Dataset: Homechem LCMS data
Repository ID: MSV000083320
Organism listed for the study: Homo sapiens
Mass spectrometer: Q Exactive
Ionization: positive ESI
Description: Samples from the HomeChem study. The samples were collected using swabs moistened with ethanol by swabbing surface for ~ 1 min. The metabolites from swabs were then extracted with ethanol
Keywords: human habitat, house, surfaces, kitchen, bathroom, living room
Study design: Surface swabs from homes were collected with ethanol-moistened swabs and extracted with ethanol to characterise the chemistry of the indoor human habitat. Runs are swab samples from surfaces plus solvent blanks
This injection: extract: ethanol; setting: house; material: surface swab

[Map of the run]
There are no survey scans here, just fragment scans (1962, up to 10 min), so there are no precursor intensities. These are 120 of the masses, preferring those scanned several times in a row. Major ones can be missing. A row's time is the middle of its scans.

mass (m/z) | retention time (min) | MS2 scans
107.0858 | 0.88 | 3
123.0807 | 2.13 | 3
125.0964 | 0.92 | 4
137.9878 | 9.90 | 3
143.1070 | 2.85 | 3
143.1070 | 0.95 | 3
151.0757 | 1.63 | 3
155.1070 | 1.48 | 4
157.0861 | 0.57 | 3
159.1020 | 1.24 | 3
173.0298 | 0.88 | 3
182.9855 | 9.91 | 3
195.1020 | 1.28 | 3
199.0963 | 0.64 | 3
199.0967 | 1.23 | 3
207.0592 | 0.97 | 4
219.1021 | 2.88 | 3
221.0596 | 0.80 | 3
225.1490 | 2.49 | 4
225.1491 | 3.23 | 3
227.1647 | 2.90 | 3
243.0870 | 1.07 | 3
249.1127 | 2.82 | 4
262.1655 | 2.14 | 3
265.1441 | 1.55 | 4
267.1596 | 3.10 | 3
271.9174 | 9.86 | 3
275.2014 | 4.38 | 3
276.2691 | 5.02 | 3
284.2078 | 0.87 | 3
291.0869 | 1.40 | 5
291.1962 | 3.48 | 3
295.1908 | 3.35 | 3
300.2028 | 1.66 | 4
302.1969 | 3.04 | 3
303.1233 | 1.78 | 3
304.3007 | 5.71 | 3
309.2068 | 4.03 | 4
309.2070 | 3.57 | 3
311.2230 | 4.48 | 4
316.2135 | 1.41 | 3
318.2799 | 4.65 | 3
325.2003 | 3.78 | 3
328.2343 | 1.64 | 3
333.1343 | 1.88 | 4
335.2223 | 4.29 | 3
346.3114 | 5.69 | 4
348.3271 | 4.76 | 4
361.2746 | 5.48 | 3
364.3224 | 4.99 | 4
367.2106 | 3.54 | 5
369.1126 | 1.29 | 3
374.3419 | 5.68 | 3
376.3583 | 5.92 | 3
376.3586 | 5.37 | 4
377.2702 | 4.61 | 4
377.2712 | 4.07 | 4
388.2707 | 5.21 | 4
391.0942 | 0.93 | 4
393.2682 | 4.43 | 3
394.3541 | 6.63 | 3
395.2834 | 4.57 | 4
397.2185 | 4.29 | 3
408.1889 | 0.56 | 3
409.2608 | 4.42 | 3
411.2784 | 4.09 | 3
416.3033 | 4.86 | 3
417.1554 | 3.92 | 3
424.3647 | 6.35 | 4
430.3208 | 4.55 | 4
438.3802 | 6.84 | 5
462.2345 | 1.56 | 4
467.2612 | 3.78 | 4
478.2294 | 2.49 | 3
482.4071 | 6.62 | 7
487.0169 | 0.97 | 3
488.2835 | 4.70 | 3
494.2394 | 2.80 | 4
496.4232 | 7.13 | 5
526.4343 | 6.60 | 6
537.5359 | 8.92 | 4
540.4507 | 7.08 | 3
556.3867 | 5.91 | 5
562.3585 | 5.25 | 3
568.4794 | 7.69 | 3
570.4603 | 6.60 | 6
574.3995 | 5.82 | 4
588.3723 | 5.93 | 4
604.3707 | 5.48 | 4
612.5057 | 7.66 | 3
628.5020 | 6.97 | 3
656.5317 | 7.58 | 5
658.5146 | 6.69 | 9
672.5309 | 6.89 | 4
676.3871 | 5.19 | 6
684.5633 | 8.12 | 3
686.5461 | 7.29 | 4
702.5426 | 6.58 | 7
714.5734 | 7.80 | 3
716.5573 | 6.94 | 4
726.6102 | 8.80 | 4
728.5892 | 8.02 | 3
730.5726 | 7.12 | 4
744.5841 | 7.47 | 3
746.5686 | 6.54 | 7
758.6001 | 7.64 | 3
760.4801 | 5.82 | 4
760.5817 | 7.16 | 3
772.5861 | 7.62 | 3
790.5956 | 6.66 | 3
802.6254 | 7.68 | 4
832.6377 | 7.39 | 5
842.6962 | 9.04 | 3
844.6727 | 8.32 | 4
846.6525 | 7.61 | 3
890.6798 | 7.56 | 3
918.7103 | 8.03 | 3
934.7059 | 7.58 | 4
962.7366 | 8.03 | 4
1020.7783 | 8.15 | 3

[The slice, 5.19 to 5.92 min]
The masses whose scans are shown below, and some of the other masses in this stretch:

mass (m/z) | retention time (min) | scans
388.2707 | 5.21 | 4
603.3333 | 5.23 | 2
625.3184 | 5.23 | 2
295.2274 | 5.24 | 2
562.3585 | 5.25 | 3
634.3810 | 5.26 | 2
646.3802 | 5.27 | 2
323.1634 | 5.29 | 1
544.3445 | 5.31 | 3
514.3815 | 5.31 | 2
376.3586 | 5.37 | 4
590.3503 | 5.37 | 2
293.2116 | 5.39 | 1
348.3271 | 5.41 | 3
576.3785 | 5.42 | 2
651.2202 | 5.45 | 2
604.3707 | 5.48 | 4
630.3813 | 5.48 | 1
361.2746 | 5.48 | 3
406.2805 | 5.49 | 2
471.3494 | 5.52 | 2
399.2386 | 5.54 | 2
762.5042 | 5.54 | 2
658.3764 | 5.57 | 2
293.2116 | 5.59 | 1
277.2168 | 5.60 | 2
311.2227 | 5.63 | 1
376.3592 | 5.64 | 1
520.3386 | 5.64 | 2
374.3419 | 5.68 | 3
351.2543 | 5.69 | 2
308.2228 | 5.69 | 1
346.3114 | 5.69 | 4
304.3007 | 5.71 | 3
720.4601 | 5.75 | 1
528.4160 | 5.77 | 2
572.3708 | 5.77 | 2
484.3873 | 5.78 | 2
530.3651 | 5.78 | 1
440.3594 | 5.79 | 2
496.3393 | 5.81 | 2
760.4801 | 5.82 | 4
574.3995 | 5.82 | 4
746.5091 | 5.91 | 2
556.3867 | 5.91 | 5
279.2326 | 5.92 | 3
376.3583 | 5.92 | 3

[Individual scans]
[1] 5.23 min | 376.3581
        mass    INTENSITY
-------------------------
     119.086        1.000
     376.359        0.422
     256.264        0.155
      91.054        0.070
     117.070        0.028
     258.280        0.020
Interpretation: Ion C25H46NO+, likely [M]+ of C25H46NO; structure open. Estimated probability 0.76. Class: Benzene and substituted derivatives.
Fragment ions:
376.359 = C25H46NO+ precursor
256.264 = C16H34NO+
119.086 = C9H11+
91.054 = C7H7+
Possible structures for C25H46NO [M]+ (probability):
CCc1ccc(C[N+](C)(C)CCCCCCCCCCCCCCO)cc1 (in silico) 15%
something else 85%

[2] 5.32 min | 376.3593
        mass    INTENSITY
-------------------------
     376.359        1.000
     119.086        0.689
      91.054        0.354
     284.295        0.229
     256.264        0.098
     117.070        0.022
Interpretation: Ion formula C25H46NO+; adduct and structure open. Estimated probability 0.92. Class: Benzene and substituted derivatives.
Fragment ions:
376.359 = C25H46NO+ precursor
284.295 = C18H38NO+ (C7H8 lost)
256.264 = C16H34NO+
119.086 = C9H11+
91.054 = C7H7+

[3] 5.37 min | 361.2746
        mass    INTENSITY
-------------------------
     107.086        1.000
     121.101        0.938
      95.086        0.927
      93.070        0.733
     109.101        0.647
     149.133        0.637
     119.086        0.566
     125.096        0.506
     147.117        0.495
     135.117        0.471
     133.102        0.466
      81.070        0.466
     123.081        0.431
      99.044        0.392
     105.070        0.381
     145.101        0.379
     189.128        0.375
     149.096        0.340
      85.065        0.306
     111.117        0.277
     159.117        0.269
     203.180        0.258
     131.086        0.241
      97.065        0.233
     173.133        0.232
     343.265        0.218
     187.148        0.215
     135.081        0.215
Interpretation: Ion formula C23H37O3+; adduct and structure open. Estimated probability 0.99.
Fragment ions:
343.265 = C23H35O2+ (H2O lost)
203.180 = C15H23+
189.128 = C13H17O+
187.148 = C14H19+
173.133 = C13H17+
159.117 = C12H15+
149.133 = C11H17+
149.096 = C10H13O+
147.117 = C11H15+
145.101 = C11H13+
135.117 = C10H15+
135.081 = C9H11O+
133.102 = C10H13+
131.086 = C10H11+
125.096 = C8H13O+
123.081 = C8H11O+
121.101 = C9H13+
119.086 = C9H11+
111.117 = C8H15+
109.101 = C8H13+
107.086 = C8H11+
105.070 = C8H9+
99.044 = C5H7O2+
97.065 = C6H9O+
95.086 = C7H11+
93.070 = C7H9+
85.065 = C5H9O+
81.070 = C6H9+

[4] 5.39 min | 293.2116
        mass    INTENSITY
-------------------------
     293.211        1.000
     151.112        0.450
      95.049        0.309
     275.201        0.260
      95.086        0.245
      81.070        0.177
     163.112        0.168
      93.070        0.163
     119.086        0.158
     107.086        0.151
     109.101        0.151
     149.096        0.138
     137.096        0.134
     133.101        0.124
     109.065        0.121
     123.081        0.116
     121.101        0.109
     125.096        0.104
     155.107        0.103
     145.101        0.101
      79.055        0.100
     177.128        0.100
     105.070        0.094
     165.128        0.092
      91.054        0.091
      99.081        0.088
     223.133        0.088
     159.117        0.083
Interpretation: Ion formula C18H29O3+; adduct and structure open. Estimated probability 1.00.
Fragment ions:
293.211 = C18H29O3+ precursor
275.201 = C18H27O2+ (H2O lost)
223.133 = C13H19O3+ (C5H10 lost)
177.128 = C12H17O+
165.128 = C11H17O+
163.112 = C11H15O+
159.117 = C12H15+
155.107 = C9H15O2+
151.112 = C10H15O+
149.096 = C10H13O+
145.101 = C11H13+
137.096 = C9H13O+
133.101 = C10H13+
125.096 = C8H13O+
123.081 = C8H11O+
121.101 = C9H13+
119.086 = C9H11+
109.101 = C8H13+
109.065 = C7H9O+
107.086 = C8H11+
105.070 = C8H9+
99.081 = C6H11O+
95.086 = C7H11+
95.049 = C6H7O+
93.070 = C7H9+
91.054 = C7H7+
81.070 = C6H9+
79.055 = C6H7+

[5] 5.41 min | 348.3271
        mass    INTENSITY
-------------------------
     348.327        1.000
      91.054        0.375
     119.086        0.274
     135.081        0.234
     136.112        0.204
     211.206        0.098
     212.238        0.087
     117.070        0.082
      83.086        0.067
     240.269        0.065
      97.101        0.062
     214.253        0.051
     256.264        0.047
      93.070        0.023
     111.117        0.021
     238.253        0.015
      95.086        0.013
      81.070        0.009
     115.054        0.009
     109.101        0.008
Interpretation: Ion formula C23H42NO+; adduct and structure open. Estimated probability 0.99. Class: Benzene and substituted derivatives.
Fragment ions:
348.327 = C23H42NO+ precursor
256.264 = C16H34NO+ (C7H8 lost)
240.269 = C16H34N+
214.253 = C14H32N+
212.238 = C14H30N+
211.206 = C14H27O+
136.112 = C9H14N+
135.081 = C9H11O+
119.086 = C9H11+
117.070 = C9H9+
111.117 = C8H15+
97.101 = C7H13+
93.070 = C7H9+
91.054 = C7H7+
83.086 = C6H11+

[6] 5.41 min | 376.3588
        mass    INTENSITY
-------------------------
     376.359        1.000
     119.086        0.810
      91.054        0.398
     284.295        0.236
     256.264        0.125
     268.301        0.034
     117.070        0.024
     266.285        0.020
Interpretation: Ion formula C25H46NO+; adduct and structure open. Estimated probability 0.92.
Fragment ions:
376.359 = C25H46NO+ precursor
284.295 = C18H38NO+ (C7H8 lost)
268.301 = C18H38N+
256.264 = C16H34NO+
119.086 = C9H11+
91.054 = C7H7+

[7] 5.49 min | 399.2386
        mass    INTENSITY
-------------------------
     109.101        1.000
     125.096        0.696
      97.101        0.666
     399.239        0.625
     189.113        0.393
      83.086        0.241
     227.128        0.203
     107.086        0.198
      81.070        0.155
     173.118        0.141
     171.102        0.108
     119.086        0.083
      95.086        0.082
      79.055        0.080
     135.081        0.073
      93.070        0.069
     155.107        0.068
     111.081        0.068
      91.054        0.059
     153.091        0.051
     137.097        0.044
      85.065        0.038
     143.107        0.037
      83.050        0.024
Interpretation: Ion formula C21H35O7+; adduct and structure open. Possibly formed in the source. Estimated probability 0.94.
Fragment ions:
399.239 = C21H35O7+ precursor
227.128 = C12H19O4+
189.113 = C9H17O4+
173.118 = C9H17O3+
171.102 = C9H15O3+
155.107 = C9H15O2+
153.091 = C9H13O2+
137.097 = C9H13O+
135.081 = C9H11O+
125.096 = C8H13O+
119.086 = C9H11+
111.081 = C7H11O+
109.101 = C8H13+
107.086 = C8H11+
97.101 = C7H13+
95.086 = C7H11+
93.070 = C7H9+
91.054 = C7H7+
83.086 = C6H11+
81.070 = C6H9+
79.055 = C6H7+

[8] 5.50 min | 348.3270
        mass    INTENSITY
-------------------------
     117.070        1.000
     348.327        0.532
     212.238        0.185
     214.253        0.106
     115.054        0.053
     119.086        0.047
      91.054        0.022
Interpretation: Ion formula C23H42NO+; adduct and structure open. Estimated probability 1.00. Class: Benzene and substituted derivatives.
Fragment ions:
348.327 = C23H42NO+ precursor
214.253 = C14H32N+
212.238 = C14H30N+
119.086 = C9H11+
117.070 = C9H9+
115.054 = C9H7+

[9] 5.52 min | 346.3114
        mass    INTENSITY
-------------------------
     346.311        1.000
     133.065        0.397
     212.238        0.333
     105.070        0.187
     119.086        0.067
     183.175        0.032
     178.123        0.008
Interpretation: Ion C23H40NO+, likely [M]+ of C23H40NO; structure open. Estimated probability 0.78.
Fragment ions:
346.311 = C23H40NO+ precursor
212.238 = C14H30N+
183.175 = C12H23O+
133.065 = C9H9O+
119.086 = C9H11+
105.070 = C8H9+
Possible structures for C23H40NO [M]+ (probability):
CCCCCCCCCCCC[N+](C)(C)Cc1ccc(C(C)=O)cc1 (in silico) 18%
something else 82%

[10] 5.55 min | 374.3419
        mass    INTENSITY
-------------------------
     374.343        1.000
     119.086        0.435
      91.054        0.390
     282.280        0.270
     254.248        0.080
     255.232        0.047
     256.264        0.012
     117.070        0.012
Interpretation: Ion C25H44NO+, likely [M+H]+ of C25H43NO; structure open. Estimated probability 0.80.
Fragment ions:
374.343 = C25H44NO+ precursor
282.280 = C18H36NO+ (C7H8 lost)
254.248 = C16H32NO+
119.086 = C9H11+
91.054 = C7H7+
Possible structures for C25H43NO [M+H]+ (probability):
CCCCCCCCCCCCCCCC(=O)NC(C)Cc1ccccc1 (in silico) 18%
CCCCCCCCCCCCCCCC(=O)NCC(C)c1ccccc1 (in silico) 3%
something else 79%

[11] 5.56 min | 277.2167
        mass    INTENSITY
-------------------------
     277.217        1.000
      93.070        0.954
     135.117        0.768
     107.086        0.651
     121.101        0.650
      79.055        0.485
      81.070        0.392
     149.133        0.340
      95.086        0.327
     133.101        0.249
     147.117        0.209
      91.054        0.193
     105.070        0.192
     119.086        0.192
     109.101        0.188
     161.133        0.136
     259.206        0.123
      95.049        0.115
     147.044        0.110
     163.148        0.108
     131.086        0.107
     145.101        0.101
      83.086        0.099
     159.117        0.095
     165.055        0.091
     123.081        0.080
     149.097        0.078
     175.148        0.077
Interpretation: Ion formula C18H29O2+; adduct and structure open. Estimated probability 1.00.
Fragment ions:
277.217 = C18H29O2+ precursor
259.206 = C18H27O+ (H2O lost)
175.148 = C13H19+
163.148 = C12H19+
161.133 = C12H17+
159.117 = C12H15+
149.133 = C11H17+
149.097 = C10H13O+
147.117 = C11H15+
145.101 = C11H13+
135.117 = C10H15+
133.101 = C10H13+
131.086 = C10H11+
123.081 = C8H11O+
121.101 = C9H13+
119.086 = C9H11+
109.101 = C8H13+
107.086 = C8H11+
105.070 = C8H9+
95.086 = C7H11+
95.049 = C6H7O+
93.070 = C7H9+
91.054 = C7H7+
83.086 = C6H11+
81.070 = C6H9+
79.055 = C6H7+

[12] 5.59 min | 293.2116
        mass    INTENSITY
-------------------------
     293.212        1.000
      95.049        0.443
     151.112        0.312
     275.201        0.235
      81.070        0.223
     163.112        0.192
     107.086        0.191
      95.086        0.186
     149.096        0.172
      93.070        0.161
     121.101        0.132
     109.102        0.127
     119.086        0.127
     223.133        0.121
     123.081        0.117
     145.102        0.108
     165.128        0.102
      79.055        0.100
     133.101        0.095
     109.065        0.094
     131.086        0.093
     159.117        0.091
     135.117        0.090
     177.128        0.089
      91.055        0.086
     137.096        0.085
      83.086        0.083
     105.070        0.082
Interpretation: Ion formula C18H29O3+; adduct and structure open. Estimated probability 1.00.
Fragment ions:
293.212 = C18H29O3+ precursor
275.201 = C18H27O2+ (H2O lost)
223.133 = C13H19O3+ (C5H10 lost)
177.128 = C12H17O+
165.128 = C11H17O+
163.112 = C11H15O+
159.117 = C12H15+
151.112 = C10H15O+
149.096 = C10H13O+
145.102 = C11H13+
137.096 = C9H13O+
135.117 = C10H15+
133.101 = C10H13+
131.086 = C10H11+
123.081 = C8H11O+
121.101 = C9H13+
119.086 = C9H11+
109.102 = C8H13+
109.065 = C7H9O+
107.086 = C8H11+
105.070 = C8H9+
95.086 = C7H11+
95.049 = C6H7O+
93.070 = C7H9+
91.055 = C7H7+
83.086 = C6H11+
81.070 = C6H9+
79.055 = C6H7+

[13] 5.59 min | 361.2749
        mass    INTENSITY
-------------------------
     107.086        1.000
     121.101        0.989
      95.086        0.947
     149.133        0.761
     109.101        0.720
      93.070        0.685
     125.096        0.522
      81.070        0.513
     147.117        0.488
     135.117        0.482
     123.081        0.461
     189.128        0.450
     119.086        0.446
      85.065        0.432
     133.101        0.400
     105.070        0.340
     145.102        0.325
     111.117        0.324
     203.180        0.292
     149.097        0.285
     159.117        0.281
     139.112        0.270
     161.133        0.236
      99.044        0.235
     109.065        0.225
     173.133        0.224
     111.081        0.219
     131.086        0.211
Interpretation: Ion formula C23H37O3+; adduct and structure open. Estimated probability 0.99.
Fragment ions:
203.180 = C15H23+
189.128 = C13H17O+
173.133 = C13H17+
161.133 = C12H17+
159.117 = C12H15+
149.133 = C11H17+
149.097 = C10H13O+
147.117 = C11H15+
145.102 = C11H13+
139.112 = C9H15O+
135.117 = C10H15+
133.101 = C10H13+
131.086 = C10H11+
125.096 = C8H13O+
123.081 = C8H11O+
121.101 = C9H13+
119.086 = C9H11+
111.117 = C8H15+
111.081 = C7H11O+
109.101 = C8H13+
109.065 = C7H9O+
107.086 = C8H11+
105.070 = C8H9+
99.044 = C5H7O2+
95.086 = C7H11+
93.070 = C7H9+
85.065 = C5H9O+
81.070 = C6H9+

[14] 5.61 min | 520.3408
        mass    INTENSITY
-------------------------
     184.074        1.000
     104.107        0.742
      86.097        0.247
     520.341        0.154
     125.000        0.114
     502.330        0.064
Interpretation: Fragments are those of a lysophosphatidylcholine. Mass fits LPC 18:2, C26H50NO7P, as [M+H]+.
Fragment ions:
520.341 = C26H51NO7P+ precursor
502.330 = C26H49NO6P+ (H2O lost)
184.074 = C5H15NO4P+
125.000 = C2H6O4P+
104.107 = C5H14NO+
86.097 = C5H12N+

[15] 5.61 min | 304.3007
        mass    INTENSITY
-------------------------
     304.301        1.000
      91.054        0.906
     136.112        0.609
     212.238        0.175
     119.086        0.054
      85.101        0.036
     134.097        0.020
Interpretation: Ion formula C21H38N+; adduct and structure open. Estimated probability 1.00. Class: Benzene and substituted derivatives.
Fragment ions:
304.301 = C21H38N+ precursor
212.238 = C14H30N+ (C7H8 lost)
136.112 = C9H14N+
119.086 = C9H11+
91.054 = C7H7+

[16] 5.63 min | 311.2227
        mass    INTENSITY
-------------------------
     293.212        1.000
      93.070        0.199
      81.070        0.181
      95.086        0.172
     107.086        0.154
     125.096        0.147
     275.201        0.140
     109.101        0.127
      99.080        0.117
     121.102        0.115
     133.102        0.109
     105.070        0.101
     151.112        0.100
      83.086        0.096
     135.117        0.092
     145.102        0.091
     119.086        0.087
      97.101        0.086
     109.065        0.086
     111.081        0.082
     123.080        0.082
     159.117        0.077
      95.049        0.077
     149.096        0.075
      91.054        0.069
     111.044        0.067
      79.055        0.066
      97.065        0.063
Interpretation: Ion formula C18H31O4+; adduct and structure open. Estimated probability 1.00.
Fragment ions:
293.212 = C18H29O3+ (H2O lost)
275.201 = C18H27O2+ (2 H2O lost)
159.117 = C12H15+
151.112 = C10H15O+
149.096 = C10H13O+
145.102 = C11H13+
135.117 = C10H15+
133.102 = C10H13+
125.096 = C8H13O+
123.080 = C8H11O+
121.102 = C9H13+
119.086 = C9H11+
111.081 = C7H11O+
111.044 = C6H7O2+
109.101 = C8H13+
109.065 = C7H9O+
107.086 = C8H11+
105.070 = C8H9+
99.080 = C6H11O+
97.101 = C7H13+
97.065 = C6H9O+
95.086 = C7H11+
95.049 = C6H7O+
93.070 = C7H9+
91.054 = C7H7+
83.086 = C6H11+
81.070 = C6H9+
79.055 = C6H7+

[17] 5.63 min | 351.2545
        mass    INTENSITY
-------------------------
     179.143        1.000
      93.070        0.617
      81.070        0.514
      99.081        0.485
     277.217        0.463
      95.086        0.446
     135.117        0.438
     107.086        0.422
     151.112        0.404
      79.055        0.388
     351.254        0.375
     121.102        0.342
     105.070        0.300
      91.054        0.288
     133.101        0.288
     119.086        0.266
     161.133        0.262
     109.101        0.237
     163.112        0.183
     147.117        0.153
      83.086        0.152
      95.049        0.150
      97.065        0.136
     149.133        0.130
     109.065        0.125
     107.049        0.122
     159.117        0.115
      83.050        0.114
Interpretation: Level 3: related to FA 18:3;O, with +C3H4O (+56.0262 Da). Likely C21H34O4, observed as [M+H]+. The formula is firmer than the structure.
Fragment ions:
351.254 = C21H35O4+ precursor
277.217 = C18H29O2+ (C3H6O2 lost)
179.143 = C12H19O+
163.112 = C11H15O+
161.133 = C12H17+
159.117 = C12H15+
151.112 = C10H15O+
149.133 = C11H17+
147.117 = C11H15+
135.117 = C10H15+
133.101 = C10H13+
121.102 = C9H13+
119.086 = C9H11+
109.101 = C8H13+
109.065 = C7H9O+
107.086 = C8H11+
107.049 = C7H7O+
105.070 = C8H9+
99.081 = C6H11O+
97.065 = C6H9O+
95.086 = C7H11+
95.049 = C6H7O+
93.070 = C7H9+
91.054 = C7H7+
83.086 = C6H11+
83.050 = C5H7O+
81.070 = C6H9+
79.055 = C6H7+

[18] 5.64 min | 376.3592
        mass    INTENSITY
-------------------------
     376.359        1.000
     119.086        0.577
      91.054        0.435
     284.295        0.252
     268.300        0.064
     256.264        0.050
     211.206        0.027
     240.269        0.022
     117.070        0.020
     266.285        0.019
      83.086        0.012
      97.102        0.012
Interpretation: Ion formula C25H46NO+; adduct and structure open. Estimated probability 0.92. Class: Benzene and substituted derivatives.
Fragment ions:
376.359 = C25H46NO+ precursor
284.295 = C18H38NO+ (C7H8 lost)
268.300 = C18H38N+
256.264 = C16H34NO+
211.206 = C14H27O+
119.086 = C9H11+
91.054 = C7H7+

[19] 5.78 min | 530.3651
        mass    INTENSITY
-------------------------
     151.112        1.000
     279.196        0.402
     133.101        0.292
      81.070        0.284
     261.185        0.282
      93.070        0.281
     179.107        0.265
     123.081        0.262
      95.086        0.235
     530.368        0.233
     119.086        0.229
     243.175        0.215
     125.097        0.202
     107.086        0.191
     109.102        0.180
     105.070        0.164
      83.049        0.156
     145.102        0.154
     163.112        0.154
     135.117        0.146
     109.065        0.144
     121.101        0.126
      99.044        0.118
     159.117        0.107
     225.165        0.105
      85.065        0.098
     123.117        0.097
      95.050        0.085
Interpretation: Tentative formulas, best first: C35H48NO3+ 0.39. Small ions: 163.112 C11H15O+, 159.117 C12H15+, 151.112 C10H15O+, 145.102 C11H13+, 135.117 C10H15+, 133.101 C10H13+, 125.097 C8H13O+, 123.117 C9H15+, 123.081 C8H11O+, 121.101 C9H13+, 119.086 C9H11+, 109.102 C8H13+, 109.065 C7H9O+, 107.086 C8H11+, 105.070 C8H9+, 99.044 C5H7O2+, 95.086 C7H11+, 95.050 C6H7O+, 93.070 C7H9+, 85.065 C5H9O+, 83.049 C5H7O+, 81.070 C6H9+.

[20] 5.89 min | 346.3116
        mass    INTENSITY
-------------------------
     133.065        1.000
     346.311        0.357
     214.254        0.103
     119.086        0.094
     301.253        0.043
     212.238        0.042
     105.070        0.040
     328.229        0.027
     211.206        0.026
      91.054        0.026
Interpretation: Ion C23H40NO+, likely [M]+ of C23H40NO; structure open. Estimated probability 0.72.
Fragment ions:
346.311 = C23H40NO+ precursor
301.253 = C21H33O+ (C2H7N lost)
214.254 = C14H32N+
212.238 = C14H30N+
133.065 = C9H9O+
119.086 = C9H11+
105.070 = C8H9+
Possible structures for C23H40NO [M]+ (probability):
CCCCCCCCCCCC[N+](C)(C)Cc1ccc(C(C)=O)cc1 (in silico) 18%
something else 82%

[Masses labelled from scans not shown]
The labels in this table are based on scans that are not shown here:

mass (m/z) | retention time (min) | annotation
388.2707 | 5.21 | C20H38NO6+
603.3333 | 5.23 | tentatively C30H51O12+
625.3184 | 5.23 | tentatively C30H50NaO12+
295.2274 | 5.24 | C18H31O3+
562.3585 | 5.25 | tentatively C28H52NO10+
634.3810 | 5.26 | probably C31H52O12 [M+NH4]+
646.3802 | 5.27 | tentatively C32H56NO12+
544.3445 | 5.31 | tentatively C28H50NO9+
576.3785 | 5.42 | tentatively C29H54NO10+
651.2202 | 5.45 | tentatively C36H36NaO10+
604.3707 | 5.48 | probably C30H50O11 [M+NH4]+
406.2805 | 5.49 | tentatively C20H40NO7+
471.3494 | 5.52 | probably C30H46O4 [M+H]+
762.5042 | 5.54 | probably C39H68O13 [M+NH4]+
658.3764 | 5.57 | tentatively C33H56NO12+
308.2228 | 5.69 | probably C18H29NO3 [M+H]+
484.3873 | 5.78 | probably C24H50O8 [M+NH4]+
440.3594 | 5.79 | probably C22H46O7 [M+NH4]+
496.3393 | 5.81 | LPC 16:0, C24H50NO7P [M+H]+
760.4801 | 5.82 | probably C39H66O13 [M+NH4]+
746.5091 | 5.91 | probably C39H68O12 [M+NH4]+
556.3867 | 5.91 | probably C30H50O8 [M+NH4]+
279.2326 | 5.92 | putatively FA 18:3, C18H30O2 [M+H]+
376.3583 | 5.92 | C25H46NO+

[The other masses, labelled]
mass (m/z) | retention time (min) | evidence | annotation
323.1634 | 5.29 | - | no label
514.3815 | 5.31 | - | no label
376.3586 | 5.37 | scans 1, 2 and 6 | probably C25H46NO [M]+
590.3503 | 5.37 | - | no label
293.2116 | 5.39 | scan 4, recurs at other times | C18H29O3+ (perhaps background, or a peak's tail)
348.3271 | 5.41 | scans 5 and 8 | C23H42NO+
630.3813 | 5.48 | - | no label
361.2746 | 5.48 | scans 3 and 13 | C23H37O3+
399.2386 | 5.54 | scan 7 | C21H35O7+
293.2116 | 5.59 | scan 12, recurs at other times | C18H29O3+ (perhaps background, or a peak's tail)
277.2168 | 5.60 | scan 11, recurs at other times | C18H29O2+ (perhaps background, or a peak's tail)
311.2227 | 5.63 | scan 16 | C18H31O4+
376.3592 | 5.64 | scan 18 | C25H46NO+
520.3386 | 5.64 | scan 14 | LPC 18:2, C26H50NO7P [M+H]+
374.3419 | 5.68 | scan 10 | probably C25H43NO [M+H]+
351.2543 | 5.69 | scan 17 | probably C21H34O4 [M+H]+
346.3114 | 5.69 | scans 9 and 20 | probably C23H40NO [M]+
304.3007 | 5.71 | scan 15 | C21H38N+
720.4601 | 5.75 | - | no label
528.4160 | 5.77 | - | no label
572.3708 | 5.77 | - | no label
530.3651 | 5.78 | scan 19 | no label
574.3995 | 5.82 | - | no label